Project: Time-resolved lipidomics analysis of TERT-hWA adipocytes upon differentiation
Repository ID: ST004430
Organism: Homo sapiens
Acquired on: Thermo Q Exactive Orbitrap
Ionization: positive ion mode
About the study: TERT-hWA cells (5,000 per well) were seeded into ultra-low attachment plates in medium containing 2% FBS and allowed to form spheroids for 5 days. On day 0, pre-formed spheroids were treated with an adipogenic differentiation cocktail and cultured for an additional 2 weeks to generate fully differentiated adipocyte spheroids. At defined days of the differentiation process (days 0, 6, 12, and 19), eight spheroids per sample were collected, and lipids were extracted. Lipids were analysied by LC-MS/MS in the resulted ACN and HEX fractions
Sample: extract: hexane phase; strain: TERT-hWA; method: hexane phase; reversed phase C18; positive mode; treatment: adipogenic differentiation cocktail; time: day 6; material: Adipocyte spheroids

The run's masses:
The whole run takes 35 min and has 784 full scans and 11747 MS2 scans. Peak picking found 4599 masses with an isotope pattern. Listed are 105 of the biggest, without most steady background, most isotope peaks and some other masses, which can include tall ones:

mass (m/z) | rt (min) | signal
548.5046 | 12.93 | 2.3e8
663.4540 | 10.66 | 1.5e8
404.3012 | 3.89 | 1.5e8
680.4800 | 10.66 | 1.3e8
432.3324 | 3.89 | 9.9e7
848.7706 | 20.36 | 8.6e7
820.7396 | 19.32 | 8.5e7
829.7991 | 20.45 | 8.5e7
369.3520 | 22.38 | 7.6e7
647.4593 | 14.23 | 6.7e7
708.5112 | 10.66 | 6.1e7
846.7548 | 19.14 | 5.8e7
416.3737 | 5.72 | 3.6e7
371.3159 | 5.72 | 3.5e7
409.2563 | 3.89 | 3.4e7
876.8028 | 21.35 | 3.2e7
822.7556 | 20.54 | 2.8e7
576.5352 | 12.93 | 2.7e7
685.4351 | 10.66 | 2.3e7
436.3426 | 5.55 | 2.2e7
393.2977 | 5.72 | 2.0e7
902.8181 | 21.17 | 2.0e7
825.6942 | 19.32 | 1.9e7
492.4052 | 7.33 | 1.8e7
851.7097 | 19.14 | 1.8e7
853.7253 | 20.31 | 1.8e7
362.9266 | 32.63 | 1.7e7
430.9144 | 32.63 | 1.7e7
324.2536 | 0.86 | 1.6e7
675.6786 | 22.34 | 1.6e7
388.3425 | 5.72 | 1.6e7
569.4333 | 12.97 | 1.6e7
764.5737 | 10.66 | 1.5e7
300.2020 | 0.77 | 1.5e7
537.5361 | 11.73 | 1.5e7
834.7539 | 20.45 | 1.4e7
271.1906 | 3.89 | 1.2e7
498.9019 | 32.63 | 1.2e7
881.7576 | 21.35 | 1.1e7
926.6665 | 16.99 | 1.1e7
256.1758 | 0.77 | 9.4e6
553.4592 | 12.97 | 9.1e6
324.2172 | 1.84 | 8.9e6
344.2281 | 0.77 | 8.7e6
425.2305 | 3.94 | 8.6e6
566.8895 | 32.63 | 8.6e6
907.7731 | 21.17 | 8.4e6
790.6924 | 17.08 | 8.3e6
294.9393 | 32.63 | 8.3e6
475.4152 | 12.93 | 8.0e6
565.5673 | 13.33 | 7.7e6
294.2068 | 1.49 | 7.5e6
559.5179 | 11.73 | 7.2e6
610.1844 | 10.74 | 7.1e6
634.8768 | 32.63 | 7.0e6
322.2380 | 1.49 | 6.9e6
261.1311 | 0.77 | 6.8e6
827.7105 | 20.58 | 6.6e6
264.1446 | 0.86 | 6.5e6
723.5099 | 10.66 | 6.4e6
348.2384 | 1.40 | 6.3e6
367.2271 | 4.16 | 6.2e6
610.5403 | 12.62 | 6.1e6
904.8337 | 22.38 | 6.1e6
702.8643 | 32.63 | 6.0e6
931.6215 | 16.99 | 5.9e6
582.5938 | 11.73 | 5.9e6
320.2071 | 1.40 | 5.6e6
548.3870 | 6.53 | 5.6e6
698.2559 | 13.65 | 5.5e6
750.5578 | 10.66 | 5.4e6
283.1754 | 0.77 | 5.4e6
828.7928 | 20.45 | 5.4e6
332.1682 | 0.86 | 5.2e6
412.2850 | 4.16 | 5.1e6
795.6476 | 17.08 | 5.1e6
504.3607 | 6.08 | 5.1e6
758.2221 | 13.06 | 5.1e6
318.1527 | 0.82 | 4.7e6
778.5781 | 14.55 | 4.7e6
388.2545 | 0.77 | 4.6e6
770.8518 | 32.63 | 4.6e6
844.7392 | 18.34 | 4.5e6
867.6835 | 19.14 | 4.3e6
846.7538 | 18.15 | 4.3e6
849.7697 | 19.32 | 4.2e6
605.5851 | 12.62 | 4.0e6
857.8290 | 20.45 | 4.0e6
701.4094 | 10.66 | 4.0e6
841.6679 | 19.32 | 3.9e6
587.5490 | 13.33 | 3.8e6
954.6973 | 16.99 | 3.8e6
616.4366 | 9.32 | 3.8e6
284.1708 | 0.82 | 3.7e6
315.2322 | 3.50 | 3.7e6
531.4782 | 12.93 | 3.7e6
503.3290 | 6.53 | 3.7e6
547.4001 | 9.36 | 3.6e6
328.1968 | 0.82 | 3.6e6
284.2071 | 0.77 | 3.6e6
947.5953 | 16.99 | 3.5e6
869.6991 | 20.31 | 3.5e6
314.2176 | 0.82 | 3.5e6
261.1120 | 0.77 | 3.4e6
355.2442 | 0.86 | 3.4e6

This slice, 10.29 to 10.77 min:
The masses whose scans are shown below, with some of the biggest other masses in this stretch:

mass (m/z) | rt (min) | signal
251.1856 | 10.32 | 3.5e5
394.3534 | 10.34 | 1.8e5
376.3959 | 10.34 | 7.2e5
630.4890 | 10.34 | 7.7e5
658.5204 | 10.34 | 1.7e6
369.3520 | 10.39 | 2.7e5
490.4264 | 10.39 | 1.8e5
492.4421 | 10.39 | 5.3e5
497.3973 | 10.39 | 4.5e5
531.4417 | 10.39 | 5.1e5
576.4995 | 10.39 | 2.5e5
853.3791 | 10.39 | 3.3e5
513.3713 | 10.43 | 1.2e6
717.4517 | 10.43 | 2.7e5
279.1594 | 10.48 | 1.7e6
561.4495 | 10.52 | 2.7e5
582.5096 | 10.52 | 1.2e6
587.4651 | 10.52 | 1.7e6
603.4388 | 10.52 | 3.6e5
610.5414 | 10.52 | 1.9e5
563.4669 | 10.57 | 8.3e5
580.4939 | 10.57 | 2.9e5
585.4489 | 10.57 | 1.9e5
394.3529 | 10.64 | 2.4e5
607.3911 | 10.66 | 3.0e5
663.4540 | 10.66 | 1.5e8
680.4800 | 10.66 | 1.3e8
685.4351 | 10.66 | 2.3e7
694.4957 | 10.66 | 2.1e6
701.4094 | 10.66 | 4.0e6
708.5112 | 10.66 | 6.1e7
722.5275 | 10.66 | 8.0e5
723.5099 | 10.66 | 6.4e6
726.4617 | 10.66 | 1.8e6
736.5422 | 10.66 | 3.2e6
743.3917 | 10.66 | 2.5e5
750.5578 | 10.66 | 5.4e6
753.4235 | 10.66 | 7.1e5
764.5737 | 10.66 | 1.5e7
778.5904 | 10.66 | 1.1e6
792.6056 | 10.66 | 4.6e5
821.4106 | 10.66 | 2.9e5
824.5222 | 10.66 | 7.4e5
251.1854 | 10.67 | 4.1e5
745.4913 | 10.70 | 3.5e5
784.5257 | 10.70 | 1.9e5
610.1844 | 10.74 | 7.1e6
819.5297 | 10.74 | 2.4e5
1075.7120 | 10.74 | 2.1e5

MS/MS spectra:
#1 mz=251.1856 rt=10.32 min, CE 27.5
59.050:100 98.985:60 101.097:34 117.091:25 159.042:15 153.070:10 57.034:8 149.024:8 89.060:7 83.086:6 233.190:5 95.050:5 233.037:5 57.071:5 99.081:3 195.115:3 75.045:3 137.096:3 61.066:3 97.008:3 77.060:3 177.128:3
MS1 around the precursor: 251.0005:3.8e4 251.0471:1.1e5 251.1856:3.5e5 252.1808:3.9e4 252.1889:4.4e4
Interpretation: C12H27O5+; most likely C12H26O5 as [M+H]+. No structure assigned.
Structure candidates for C12H26O5 [M+H]+, most likely first: Tetrapropylene glycol, CC(O)COC(C)COC(C)COC(C)CO: 0.31 | 1-[2-[2-(2-hydroxypropoxy)propoxy]propoxy]propan-2-ol, CC(O)COCC(C)OCC(C)OCC(C)O: 0.06 | 3-[3-[3-(3-hydroxypropoxy)propoxy]propoxy]propan-1-ol, OCCCOCCCOCCCOCCCO: 0.05 | CC(O)COC(C)COCC(C)OCC(C)O: 0.03 | not listed: 0.55
Annotated peaks: 57.034 = C3H5O+ | 57.071 = C4H9+ | 59.050 = C3H7O+ | 83.086 = C6H11+ | 89.060 = C4H9O2+ | 95.050 = C6H7O+ | 101.097 = C6H13O+ | 117.091 = C6H13O2+

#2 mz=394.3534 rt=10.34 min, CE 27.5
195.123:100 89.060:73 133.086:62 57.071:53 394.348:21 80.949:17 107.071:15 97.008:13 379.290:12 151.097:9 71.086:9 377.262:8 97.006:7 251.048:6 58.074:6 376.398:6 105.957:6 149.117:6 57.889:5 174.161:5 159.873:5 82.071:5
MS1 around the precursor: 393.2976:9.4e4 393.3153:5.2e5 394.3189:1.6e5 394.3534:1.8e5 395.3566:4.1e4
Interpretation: C21H48NO5+; most likely C21H44O5 as [M+NH4]+. No structure assigned. Class: Organooxygen compounds.
Annotated peaks: 57.071 = C4H9+ | 71.086 = C5H11+ | 107.071 = C4H11O3+ | 149.117 = C7H17O3+ | 151.097 = C6H15O4+ | 195.123 = C8H19O5+

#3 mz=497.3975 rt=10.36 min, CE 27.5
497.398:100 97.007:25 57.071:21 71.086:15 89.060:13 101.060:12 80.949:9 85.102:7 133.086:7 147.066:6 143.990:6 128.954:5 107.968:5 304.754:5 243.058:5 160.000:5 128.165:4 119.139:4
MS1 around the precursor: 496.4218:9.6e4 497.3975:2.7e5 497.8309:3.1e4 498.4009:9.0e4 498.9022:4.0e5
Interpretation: The ion is C31H54NaO3+. This ion alone may not settle the call.

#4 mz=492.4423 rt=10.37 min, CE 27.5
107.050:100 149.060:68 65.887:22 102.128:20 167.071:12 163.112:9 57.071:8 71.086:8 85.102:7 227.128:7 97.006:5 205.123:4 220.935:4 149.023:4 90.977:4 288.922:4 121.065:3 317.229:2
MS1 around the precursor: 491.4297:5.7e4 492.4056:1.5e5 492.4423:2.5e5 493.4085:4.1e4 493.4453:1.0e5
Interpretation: Comes out with scan 3, and the two masses fit one molecule, C31H54O3, as [M+Na]+ there and [M+NH4]+ here. [M+NH4]+ of C31H54O3; a weak lead is octadecyl 3-(3-tert-butyl-4-hydroxyphenyl)propanoate, CCCCCCCCCCCCCCCCCCOC(=O)CCc1ccc(O)c(C(C)(C)C)c1 or something close to it. Class: Fatty Acyls.
Structure candidates for C31H54O3 [M+NH4]+, most likely first: octadecyl 3-(3-tert-butyl-4-hydroxyphenyl)propanoate, CCCCCCCCCCCCCCCCCCOC(=O)CCc1ccc(O)c(C(C)(C)C)c1: 0.39 | tetradecyl 3-(3,5-ditert-butyl-4-hydroxyphenyl)propanoate, CCCCCCCCCCCCCCOC(=O)CCc1cc(C(C)(C)C)c(O)c(C(C)(C)C)c1: 0.05 | octadecyl 3-(2-tert-butyl-4-hydroxyphenyl)propanoate, CCCCCCCCCCCCCCCCCCOC(=O)CCc1ccc(O)cc1C(C)(C)C: 0.03 | not listed: 0.53
Annotated peaks: 57.071 = C4H9+ | 71.086 = C5H11+ | 85.102 = C6H13+ | 107.050 = C7H7O+ | 149.060 = C9H9O2+ | 163.112 = C11H15O+ | 167.071 = C9H11O3+ | 205.123 = C13H17O2+

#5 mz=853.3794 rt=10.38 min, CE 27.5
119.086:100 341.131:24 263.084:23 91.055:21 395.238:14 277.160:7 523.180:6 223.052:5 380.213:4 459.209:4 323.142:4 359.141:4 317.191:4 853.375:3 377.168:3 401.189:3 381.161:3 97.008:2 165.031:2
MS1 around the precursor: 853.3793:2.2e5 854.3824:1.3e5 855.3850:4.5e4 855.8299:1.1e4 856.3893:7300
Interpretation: [M+H]+ of C53H58O6P2; a weak lead is CC(C)(c1ccccc1)c1ccc(OP2OCC3(CO2)COP(Oc2ccc(C(C)(C)c4ccccc4)cc2C(C)(C)c2ccccc2)OC3)c(C(C)(C)c2ccccc2)c1 or something close to it.
Structure candidates for C53H58O6P2 [M+H]+, most likely first: CC(C)(c1ccccc1)c1ccc(OP2OCC3(CO2)COP(Oc2ccc(C(C)(C)c4ccccc4)cc2C(C)(C)c2ccccc2)OC3)c(C(C)(C)c2ccccc2)c1: 0.26 | CC(C)(c1ccccc1)c1ccc(OP2OCC3(CO2)COP(Oc2ccc(C(C)(C)c4ccccc4)cc2C(C)(C)c2ccccc2)OC3)c(CCCc2ccccc2)c1: 0.06 | not listed: 0.68
Annotated peaks: 91.055 = C7H7+ | 119.086 = C9H11+ | 223.052 = C11H12O3P+ | 263.084 = C14H16O3P+ | 277.160 = C20H21O+ | 341.131 = C20H22O3P+ | 523.180 = C29H33O5P2+ | 853.375 = C53H59O6P2+ (precursor)

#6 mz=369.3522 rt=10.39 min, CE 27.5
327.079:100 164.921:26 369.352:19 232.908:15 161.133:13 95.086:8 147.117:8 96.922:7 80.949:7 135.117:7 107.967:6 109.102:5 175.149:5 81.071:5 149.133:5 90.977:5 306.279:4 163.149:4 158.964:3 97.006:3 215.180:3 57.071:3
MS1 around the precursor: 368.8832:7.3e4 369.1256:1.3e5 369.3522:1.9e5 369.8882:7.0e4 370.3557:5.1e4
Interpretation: The ion is C27H45+. A better scan would help confirm this. Some main peaks are unassigned, so the spectrum may be mixed. The spectrum may be mixed.

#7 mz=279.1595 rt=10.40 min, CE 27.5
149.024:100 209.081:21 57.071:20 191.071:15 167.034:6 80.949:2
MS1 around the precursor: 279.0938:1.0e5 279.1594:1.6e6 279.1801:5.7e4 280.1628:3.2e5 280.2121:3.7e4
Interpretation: C16H23O4+; most likely C16H22O4 as [M+H]+. No structure assigned.
Structure candidates for C16H22O4 [M+H]+, most likely first: 2-O-pentan-2-yl 1-O-propyl benzene-1,2-dicarboxylate, CCCOC(=O)c1ccccc1C(=O)OC(C)CCC: 0.06 | Dibutyl phthalate, CCCCOC(=O)c1ccccc1C(=O)OCCCC: 0.04 | Diisobutyl phthalate, CC(C)COC(=O)c1ccccc1C(=O)OCC(C)C: 0.03 | not listed: 0.87
Annotated peaks: 57.071 = C4H9+ | 149.024 = C8H5O3+ | 167.034 = C8H7O4+ | 191.071 = C11H11O3+ (C5H12O lost) | 209.081 = C11H13O4+ (C5H10 lost)

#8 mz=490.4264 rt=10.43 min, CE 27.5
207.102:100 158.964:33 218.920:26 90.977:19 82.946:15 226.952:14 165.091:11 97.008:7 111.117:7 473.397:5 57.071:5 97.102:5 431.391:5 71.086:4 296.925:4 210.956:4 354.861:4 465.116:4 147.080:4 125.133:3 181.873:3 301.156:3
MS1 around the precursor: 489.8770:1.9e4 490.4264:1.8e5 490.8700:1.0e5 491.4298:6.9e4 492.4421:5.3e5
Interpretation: alpha-TOCHOPHERYL ACETATE, CC(=O)Oc1c(C)c(C)c2c(c1C)CCC(C)(CCCC(C)CCCC(C)CCCC(C)C)O2 or a close isomer (C31H52O3, [M+NH4]+). Class: Prenol lipids.
Structure candidates for C31H52O3 [M+NH4]+, most likely first: alpha-TOCHOPHERYL ACETATE, CC(=O)Oc1c(C)c(C)c2c(c1C)CCC(C)(CCCC(C)CCCC(C)CCCC(C)C)O2: 0.23 | CC(=O)Oc1c(C)c(C)c(O)c(CCC(C)=CCCC(C)CCCC(C)CCCC(C)C)c1C: 0.11 | CC(=O)Oc1c(C)c(C)c2c(c1C)CCC(C)(CCCCC(C)CCCC(C)CCC(C)C)O2: 0.09 | CCCCCCCCCCCCCCCCC1(C)CCc2c(C)c(OC(C)=O)c(C)c(C)c2O1: 0.07 | CCC(C)CCCC(C)CCCC(C)CCC1(C)CCc2c(C)c(OC(C)=O)c(C)c(C)c2O1: 0.04 | not listed: 0.46
Annotated peaks: 57.071 = C4H9+ | 97.102 = C7H13+ | 111.117 = C8H15+ | 165.091 = C10H13O2+ | 207.102 = C12H15O3+ | 431.391 = C29H51O2+ (C2H5NO lost)

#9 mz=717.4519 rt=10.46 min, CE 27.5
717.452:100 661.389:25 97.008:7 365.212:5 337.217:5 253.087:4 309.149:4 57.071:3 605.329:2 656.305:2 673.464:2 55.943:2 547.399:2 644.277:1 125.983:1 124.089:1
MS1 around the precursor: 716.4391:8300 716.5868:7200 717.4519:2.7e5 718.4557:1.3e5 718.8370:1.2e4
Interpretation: Mass differences fit C4H8 to 661.389. Fragments with one fitting formula: 57.071 C4H9+. No formula scored well. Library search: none.

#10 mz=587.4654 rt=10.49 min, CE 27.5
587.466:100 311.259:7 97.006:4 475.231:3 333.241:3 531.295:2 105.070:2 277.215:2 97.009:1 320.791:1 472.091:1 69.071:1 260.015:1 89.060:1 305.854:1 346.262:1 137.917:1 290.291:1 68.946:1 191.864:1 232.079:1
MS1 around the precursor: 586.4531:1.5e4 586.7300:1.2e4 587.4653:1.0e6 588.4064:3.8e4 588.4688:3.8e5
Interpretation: Ion formula probably C35H64NaO5+.
Annotated peaks: 69.071 = C5H9+ | 105.070 = C8H9+ | 277.215 = C16H30NaO2+ | 311.259 = C19H35O3+ | 333.241 = C19H34NaO3+ | 587.466 = C35H64NaO5+ (precursor)

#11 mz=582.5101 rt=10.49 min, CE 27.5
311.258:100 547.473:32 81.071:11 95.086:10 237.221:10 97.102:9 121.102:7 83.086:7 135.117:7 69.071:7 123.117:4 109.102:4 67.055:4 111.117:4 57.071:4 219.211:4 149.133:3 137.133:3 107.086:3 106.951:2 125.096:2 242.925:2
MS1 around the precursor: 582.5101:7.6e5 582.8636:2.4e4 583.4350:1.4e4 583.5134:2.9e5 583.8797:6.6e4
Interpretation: Comes out with scan 10, and together they fit one molecule, C35H64O5, as [M+Na]+ there and [M+NH4]+ here. The fragments point to diacylglycerol: DG 16:1_16:1, C35H64O5, [M+NH4]+. Chain lengths come from the fragments; sn-positions and double-bond positions are open.
Annotated peaks: 69.071 = C5H9+ | 81.071 = C6H9+ | 83.086 = C6H11+ | 95.086 = C7H11+ | 97.102 = C7H13+ | 109.102 = C8H13+ | 121.102 = C9H13+ | 123.117 = C9H15+ | 135.117 = C10H15+ | 237.221 = C16H29O+ | 311.258 = C19H35O3+ | 547.473 = C35H63O4+ (H2O + NH3 lost)

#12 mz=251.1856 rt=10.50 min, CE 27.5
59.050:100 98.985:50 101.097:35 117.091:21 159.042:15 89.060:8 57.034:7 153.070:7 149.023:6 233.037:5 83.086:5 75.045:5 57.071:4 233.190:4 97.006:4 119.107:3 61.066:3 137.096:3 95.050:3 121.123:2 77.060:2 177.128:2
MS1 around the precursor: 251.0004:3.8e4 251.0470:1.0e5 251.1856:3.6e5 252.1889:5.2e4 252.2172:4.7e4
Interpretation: C12H27O5+; most likely C12H26O5 as [M+H]+. No structure assigned. Class: Organooxygen compounds.
Structure candidates for C12H26O5 [M+H]+, most likely first: Tetrapropylene glycol, CC(O)COC(C)COC(C)COC(C)CO: 0.31 | 1-[2-[2-(2-hydroxypropoxy)propoxy]propoxy]propan-2-ol, CC(O)COCC(C)OCC(C)OCC(C)O: 0.06 | 3-[3-[3-(3-hydroxypropoxy)propoxy]propoxy]propan-1-ol, OCCCOCCCOCCCOCCCO: 0.05 | CC(O)COC(C)COCC(C)OCC(C)O: 0.03 | not listed: 0.55
Annotated peaks: 57.034 = C3H5O+ | 57.071 = C4H9+ | 59.050 = C3H7O+ | 75.045 = C3H7O2+ | 83.086 = C6H11+ | 89.060 = C4H9O2+ | 101.097 = C6H13O+ | 117.091 = C6H13O2+

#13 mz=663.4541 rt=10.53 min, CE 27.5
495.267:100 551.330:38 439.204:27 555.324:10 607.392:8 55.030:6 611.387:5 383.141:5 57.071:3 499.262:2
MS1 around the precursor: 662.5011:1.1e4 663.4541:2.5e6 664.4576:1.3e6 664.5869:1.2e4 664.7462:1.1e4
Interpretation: Neutral formula C42H63O4P ([M+H]+); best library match Tris(2,4-di-tert-butylphenyl)phosphate, SMILES CC(C)(C)c1ccc(OP(=O)(Oc2ccc(C(C)(C)C)cc2C(C)(C)C)Oc2ccc(C(C)(C)C)cc2C(C)(C)C)c(C(C)(C)C)c1. Compound class: Organic phosphoric acids and derivatives.
Annotated peaks: 383.141 = C22H24O4P+ | 439.204 = C26H32O4P+ | 495.267 = C30H40O4P+ | 551.330 = C34H48O4P+ | 607.392 = C38H56O4P+ (C4H8 lost)

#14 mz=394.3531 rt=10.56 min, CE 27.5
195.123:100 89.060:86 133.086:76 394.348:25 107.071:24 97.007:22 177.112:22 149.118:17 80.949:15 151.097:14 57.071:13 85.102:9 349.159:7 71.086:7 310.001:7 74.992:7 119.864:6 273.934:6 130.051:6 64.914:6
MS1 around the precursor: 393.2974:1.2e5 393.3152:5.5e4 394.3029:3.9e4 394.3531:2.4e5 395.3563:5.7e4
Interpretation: C21H48NO5+; most likely C21H44O5 as [M+NH4]+. No structure assigned.
Structure candidates for C21H44O5 [M+NH4]+, most likely first: 2-[2-[2-(2-tridecoxyethoxy)ethoxy]ethoxy]ethanol, CCCCCCCCCCCCCOCCOCCOCCOCCO: 0.13 | 2-[2-[2-(2-tridecan-7-yloxyethoxy)ethoxy]ethoxy]ethanol, CCCCCCC(CCCCCC)OCCOCCOCCOCCO: 0.06 | CCCCCCCCCCCC(C)OCCOCCOCCOCCO (in silico): 0.04 | not listed: 0.77
Annotated peaks: 57.071 = C4H9+ | 71.086 = C5H11+ | 85.102 = C6H13+ | 107.071 = C4H11O3+ | 149.118 = C7H17O3+ | 151.097 = C6H15O4+ | 195.123 = C8H19O5+

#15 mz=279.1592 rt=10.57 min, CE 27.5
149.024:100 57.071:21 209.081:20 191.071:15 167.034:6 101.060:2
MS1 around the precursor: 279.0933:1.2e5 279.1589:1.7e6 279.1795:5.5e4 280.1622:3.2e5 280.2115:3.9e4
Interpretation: C16H23O4+; most likely C16H22O4 as [M+H]+. No structure assigned. Class: Benzene and substituted derivatives.
Structure candidates for C16H22O4 [M+H]+, most likely first: 2-O-pentan-2-yl 1-O-propyl benzene-1,2-dicarboxylate, CCCOC(=O)c1ccccc1C(=O)OC(C)CCC: 0.06 | Dibutyl phthalate, CCCCOC(=O)c1ccccc1C(=O)OCCCC: 0.04 | Diisobutyl phthalate, CC(C)COC(=O)c1ccccc1C(=O)OCC(C)C: 0.03 | not listed: 0.87
Annotated peaks: 57.071 = C4H9+ | 149.024 = C8H5O3+ | 167.034 = C8H7O4+ | 191.071 = C11H11O3+ (C5H12O lost) | 209.081 = C11H13O4+ (C5H10 lost)

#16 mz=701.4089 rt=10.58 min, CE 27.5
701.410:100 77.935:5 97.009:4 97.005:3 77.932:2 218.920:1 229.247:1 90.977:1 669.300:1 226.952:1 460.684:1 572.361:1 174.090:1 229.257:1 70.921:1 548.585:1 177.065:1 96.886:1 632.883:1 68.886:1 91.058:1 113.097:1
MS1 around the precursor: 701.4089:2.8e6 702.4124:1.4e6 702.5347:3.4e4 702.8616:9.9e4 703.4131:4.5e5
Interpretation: Comes out with scan 13, and the two masses fit one molecule, C42H63O4P, as [M+H]+ there and [M+K]+ here. That would make the ion C42H63KO4P+.

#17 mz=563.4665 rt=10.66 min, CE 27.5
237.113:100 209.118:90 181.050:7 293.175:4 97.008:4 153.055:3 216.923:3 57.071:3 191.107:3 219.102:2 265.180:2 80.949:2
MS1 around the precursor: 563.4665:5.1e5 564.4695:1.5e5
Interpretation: C35H63O5+; most likely C35H62O5 as [M+H]+. No structure assigned.
Annotated peaks: 181.050 = C9H9O4+ | 209.118 = C12H17O3+ | 237.113 = C13H17O4+ | 293.175 = C17H25O4+

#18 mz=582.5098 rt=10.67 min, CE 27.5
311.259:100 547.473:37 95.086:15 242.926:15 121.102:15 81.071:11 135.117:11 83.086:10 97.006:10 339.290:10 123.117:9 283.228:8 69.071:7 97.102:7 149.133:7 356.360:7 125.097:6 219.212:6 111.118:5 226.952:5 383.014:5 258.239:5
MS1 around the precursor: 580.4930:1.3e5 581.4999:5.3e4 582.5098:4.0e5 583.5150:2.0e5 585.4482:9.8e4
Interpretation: Appears at about the same time as scan 10, and together they fit one molecule, C35H64O5, as [M+Na]+ there and [M+NH4]+ here. Lipid: DG 16:1_16:1 (C35H64O5, [M+NH4]+).
Annotated peaks: 69.071 = C5H9+ | 81.071 = C6H9+ | 83.086 = C6H11+ | 95.086 = C7H11+ | 97.102 = C7H13+ | 111.118 = C8H15+ | 121.102 = C9H13+ | 123.117 = C9H15+ | 125.097 = C8H13O+ | 135.117 = C10H15+ | 149.133 = C11H17+ | 219.212 = C16H27+ | 283.228 = C17H31O3+ | 311.259 = C19H35O3+ | 339.290 = C21H39O3+ | 547.473 = C35H63O4+ (H2O + NH3 lost)

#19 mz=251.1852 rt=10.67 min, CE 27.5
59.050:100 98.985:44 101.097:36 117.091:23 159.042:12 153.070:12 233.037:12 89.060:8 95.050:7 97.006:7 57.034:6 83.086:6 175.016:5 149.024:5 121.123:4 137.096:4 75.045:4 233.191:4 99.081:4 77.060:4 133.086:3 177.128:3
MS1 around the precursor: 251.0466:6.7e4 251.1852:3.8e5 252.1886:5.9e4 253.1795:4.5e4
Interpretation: C12H27O5+; most likely C12H26O5 as [M+H]+. No structure assigned. Class: Organooxygen compounds.
Structure candidates for C12H26O5 [M+H]+, most likely first: Tetrapropylene glycol, CC(O)COC(C)COC(C)COC(C)CO: 0.31 | 1-[2-[2-(2-hydroxypropoxy)propoxy]propoxy]propan-2-ol, CC(O)COCC(C)OCC(C)OCC(C)O: 0.06 | 3-[3-[3-(3-hydroxypropoxy)propoxy]propoxy]propan-1-ol, OCCCOCCCOCCCOCCCO: 0.05 | CC(O)COC(C)COCC(C)OCC(C)O: 0.03 | not listed: 0.55
Annotated peaks: 57.034 = C3H5O+ | 59.050 = C3H7O+ | 75.045 = C3H7O2+ | 83.086 = C6H11+ | 89.060 = C4H9O2+ | 95.050 = C6H7O+ | 101.097 = C6H13O+ | 117.091 = C6H13O2+ | 137.096 = C9H13O+

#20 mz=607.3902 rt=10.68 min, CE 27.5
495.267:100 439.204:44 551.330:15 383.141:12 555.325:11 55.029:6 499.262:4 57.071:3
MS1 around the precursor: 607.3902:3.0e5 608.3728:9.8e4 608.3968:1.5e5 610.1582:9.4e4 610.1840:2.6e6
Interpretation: C38H56O4P+; most likely C38H55O4P as [M+H]+. No structure assigned. Class: Organic phosphoric acids and derivatives.
Structure candidates for C38H55O4P [M+H]+, most likely first: CC(C)(C)c1ccc(OP(=O)(Oc2ccc(C(C)(C)C)cc2C(C)(C)C)Oc2ccc(C(C)(C)C)cc2C(C)(C)C)cc1 (in silico): 0.16 | (2-tert-butylphenyl) bis(2,4-ditert-butylphenyl) phosphate, CC(C)(C)c1ccc(OP(=O)(Oc2ccccc2C(C)(C)C)Oc2ccc(C(C)(C)C)cc2C(C)(C)C)c(C(C)(C)C)c1: 0.04 | not listed: 0.80
Annotated peaks: 383.141 = C22H24O4P+ | 439.204 = C26H32O4P+ | 495.267 = C30H40O4P+ | 551.330 = C34H48O4P+ (C4H8 lost)

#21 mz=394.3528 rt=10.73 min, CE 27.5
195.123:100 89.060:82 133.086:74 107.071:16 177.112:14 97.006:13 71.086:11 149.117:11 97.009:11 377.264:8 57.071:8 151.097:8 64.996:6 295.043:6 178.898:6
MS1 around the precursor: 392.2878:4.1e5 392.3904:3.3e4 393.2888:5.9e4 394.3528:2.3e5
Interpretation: C21H48NO5+; most likely C21H44O5 as [M+NH4]+. No structure assigned. Class: Organooxygen compounds.
Structure candidates for C21H44O5 [M+NH4]+, most likely first: 2-[2-[2-(2-tridecoxyethoxy)ethoxy]ethoxy]ethanol, CCCCCCCCCCCCCOCCOCCOCCOCCO: 0.13 | 2-[2-[2-(2-tridecan-7-yloxyethoxy)ethoxy]ethoxy]ethanol, CCCCCCC(CCCCCC)OCCOCCOCCOCCO: 0.06 | CCCCCCCCCCCC(C)OCCOCCOCCOCCO (in silico): 0.04 | not listed: 0.77
Annotated peaks: 57.071 = C4H9+ | 71.086 = C5H11+ | 107.071 = C4H11O3+ | 149.117 = C7H17O3+ | 151.097 = C6H15O4+ | 195.123 = C8H19O5+

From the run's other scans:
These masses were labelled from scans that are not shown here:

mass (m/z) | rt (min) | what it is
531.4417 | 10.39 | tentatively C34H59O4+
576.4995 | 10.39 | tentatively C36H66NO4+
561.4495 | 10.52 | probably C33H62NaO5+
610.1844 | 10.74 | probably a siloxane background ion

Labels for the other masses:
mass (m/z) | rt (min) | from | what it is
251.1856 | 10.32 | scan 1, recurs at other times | probably C12H26O5 [M+H]+ (perhaps background, or a peak's tail)
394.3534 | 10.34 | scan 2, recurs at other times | probably C21H44O5 [M+NH4]+ (perhaps background, or a peak's tail)
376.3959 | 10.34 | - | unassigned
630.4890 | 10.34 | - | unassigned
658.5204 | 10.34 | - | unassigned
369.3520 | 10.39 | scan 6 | probably C27H45+ (the spectrum may be mixed)
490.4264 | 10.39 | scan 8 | alpha-TOCHOPHERYL ACETATE or an isomer, C31H52O3 [M+NH4]+
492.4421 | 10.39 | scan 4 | tentatively octadecyl 3-(3-tert-butyl-4-hydroxyphenyl)propanoate or an isomer, C31H54O3 [M+NH4]+, usually a lab contaminant
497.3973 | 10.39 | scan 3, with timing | probably [M+Na]+ of the molecule that gives 492.4421 (C31H54O3), usually a lab contaminant
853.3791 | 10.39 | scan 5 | tentatively CC(C)(c1ccccc1)c1ccc(OP2OCC3(CO2)COP(Oc2ccc(C(C)(C)c4ccccc4)cc2C(C)(C)c2ccccc2)OC3)c(C(C)(C)c2ccccc2)c1 or an isomer, C53H58O6P2 [M+H]+
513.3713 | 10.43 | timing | probably [M+K]+ of the molecule that gives 492.4421 (C31H54O3), usually a lab contaminant
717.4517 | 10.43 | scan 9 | unassigned
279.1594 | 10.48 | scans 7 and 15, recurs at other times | probably C16H22O4 [M+H]+ (perhaps background, or a peak's tail)
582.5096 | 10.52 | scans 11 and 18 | DG 16:1_16:1, C35H64O5 [M+NH4]+
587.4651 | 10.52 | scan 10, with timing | probably [M+Na]+ of the molecule that gives 582.5096 (DG 16:1_16:1)
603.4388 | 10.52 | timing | probably [M+K]+ of the molecule that gives 582.5096 (DG 16:1_16:1)
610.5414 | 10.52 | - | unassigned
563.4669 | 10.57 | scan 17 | probably C35H62O5 [M+H]+
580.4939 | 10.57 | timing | probably [M+NH4]+ of the molecule that gives 563.4669 (C35H62O5)
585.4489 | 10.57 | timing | probably [M+Na]+ of the molecule that gives 563.4669 (C35H62O5)
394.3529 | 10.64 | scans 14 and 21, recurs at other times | probably C21H44O5 [M+NH4]+ (perhaps background, or a peak's tail)
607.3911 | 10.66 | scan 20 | probably C38H55O4P [M+H]+
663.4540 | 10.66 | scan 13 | putatively Tris(2,4-di-tert-butylphenyl)phosphate, C42H63O4P [M+H]+, usually a lab contaminant
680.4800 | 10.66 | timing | probably [M+NH4]+ of the molecule that gives 663.4540 (putatively Tris(2,4-di-tert-butylphenyl)phosphate), usually a lab contaminant
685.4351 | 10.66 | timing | probably [M+Na]+ of the molecule that gives 663.4540 (putatively Tris(2,4-di-tert-butylphenyl)phosphate), usually a lab contaminant
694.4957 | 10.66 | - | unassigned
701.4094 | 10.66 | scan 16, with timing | probably [M+K]+ of the molecule that gives 663.4540 (putatively Tris(2,4-di-tert-butylphenyl)phosphate), usually a lab contaminant
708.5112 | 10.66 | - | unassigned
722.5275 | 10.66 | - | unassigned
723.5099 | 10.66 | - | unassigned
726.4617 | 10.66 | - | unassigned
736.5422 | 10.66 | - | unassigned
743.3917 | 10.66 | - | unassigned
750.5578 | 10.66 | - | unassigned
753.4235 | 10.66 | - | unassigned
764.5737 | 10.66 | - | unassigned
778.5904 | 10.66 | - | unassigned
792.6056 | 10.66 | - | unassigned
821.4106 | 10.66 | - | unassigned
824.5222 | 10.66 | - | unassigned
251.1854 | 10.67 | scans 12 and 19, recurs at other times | probably C12H26O5 [M+H]+ (perhaps background, or a peak's tail)
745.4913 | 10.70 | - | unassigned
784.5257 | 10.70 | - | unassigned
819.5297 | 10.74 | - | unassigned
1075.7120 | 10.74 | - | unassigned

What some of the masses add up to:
- At 10.39 min, 3 masses probably come from one molecule, tentatively octadecyl 3-(3-tert-butyl-4-hydroxyphenyl)propanoate or an isomer (C31H54O3), usually a lab contaminant: 492.4421 [M+NH4]+, 497.3973 [M+Na]+ and 513.3713 [M+K]+.
- At 10.52 min, 3 masses probably come from one molecule, DG 16:1_16:1 (C35H64O5): 582.5096 [M+NH4]+, 587.4651 [M+Na]+ and 603.4388 [M+K]+.
- At 10.57 min, 3 masses probably come from one molecule, C35H62O5: 563.4669 [M+H]+, 585.4489 [M+Na]+ and 580.4939 [M+NH4]+.
- At 10.66 min, 4 masses probably come from one molecule, putatively Tris(2,4-di-tert-butylphenyl)phosphate (C42H63O4P), usually a lab contaminant: 663.4540 [M+H]+, 685.4351 [M+Na]+, 680.4800 [M+NH4]+ and 701.4094 [M+K]+.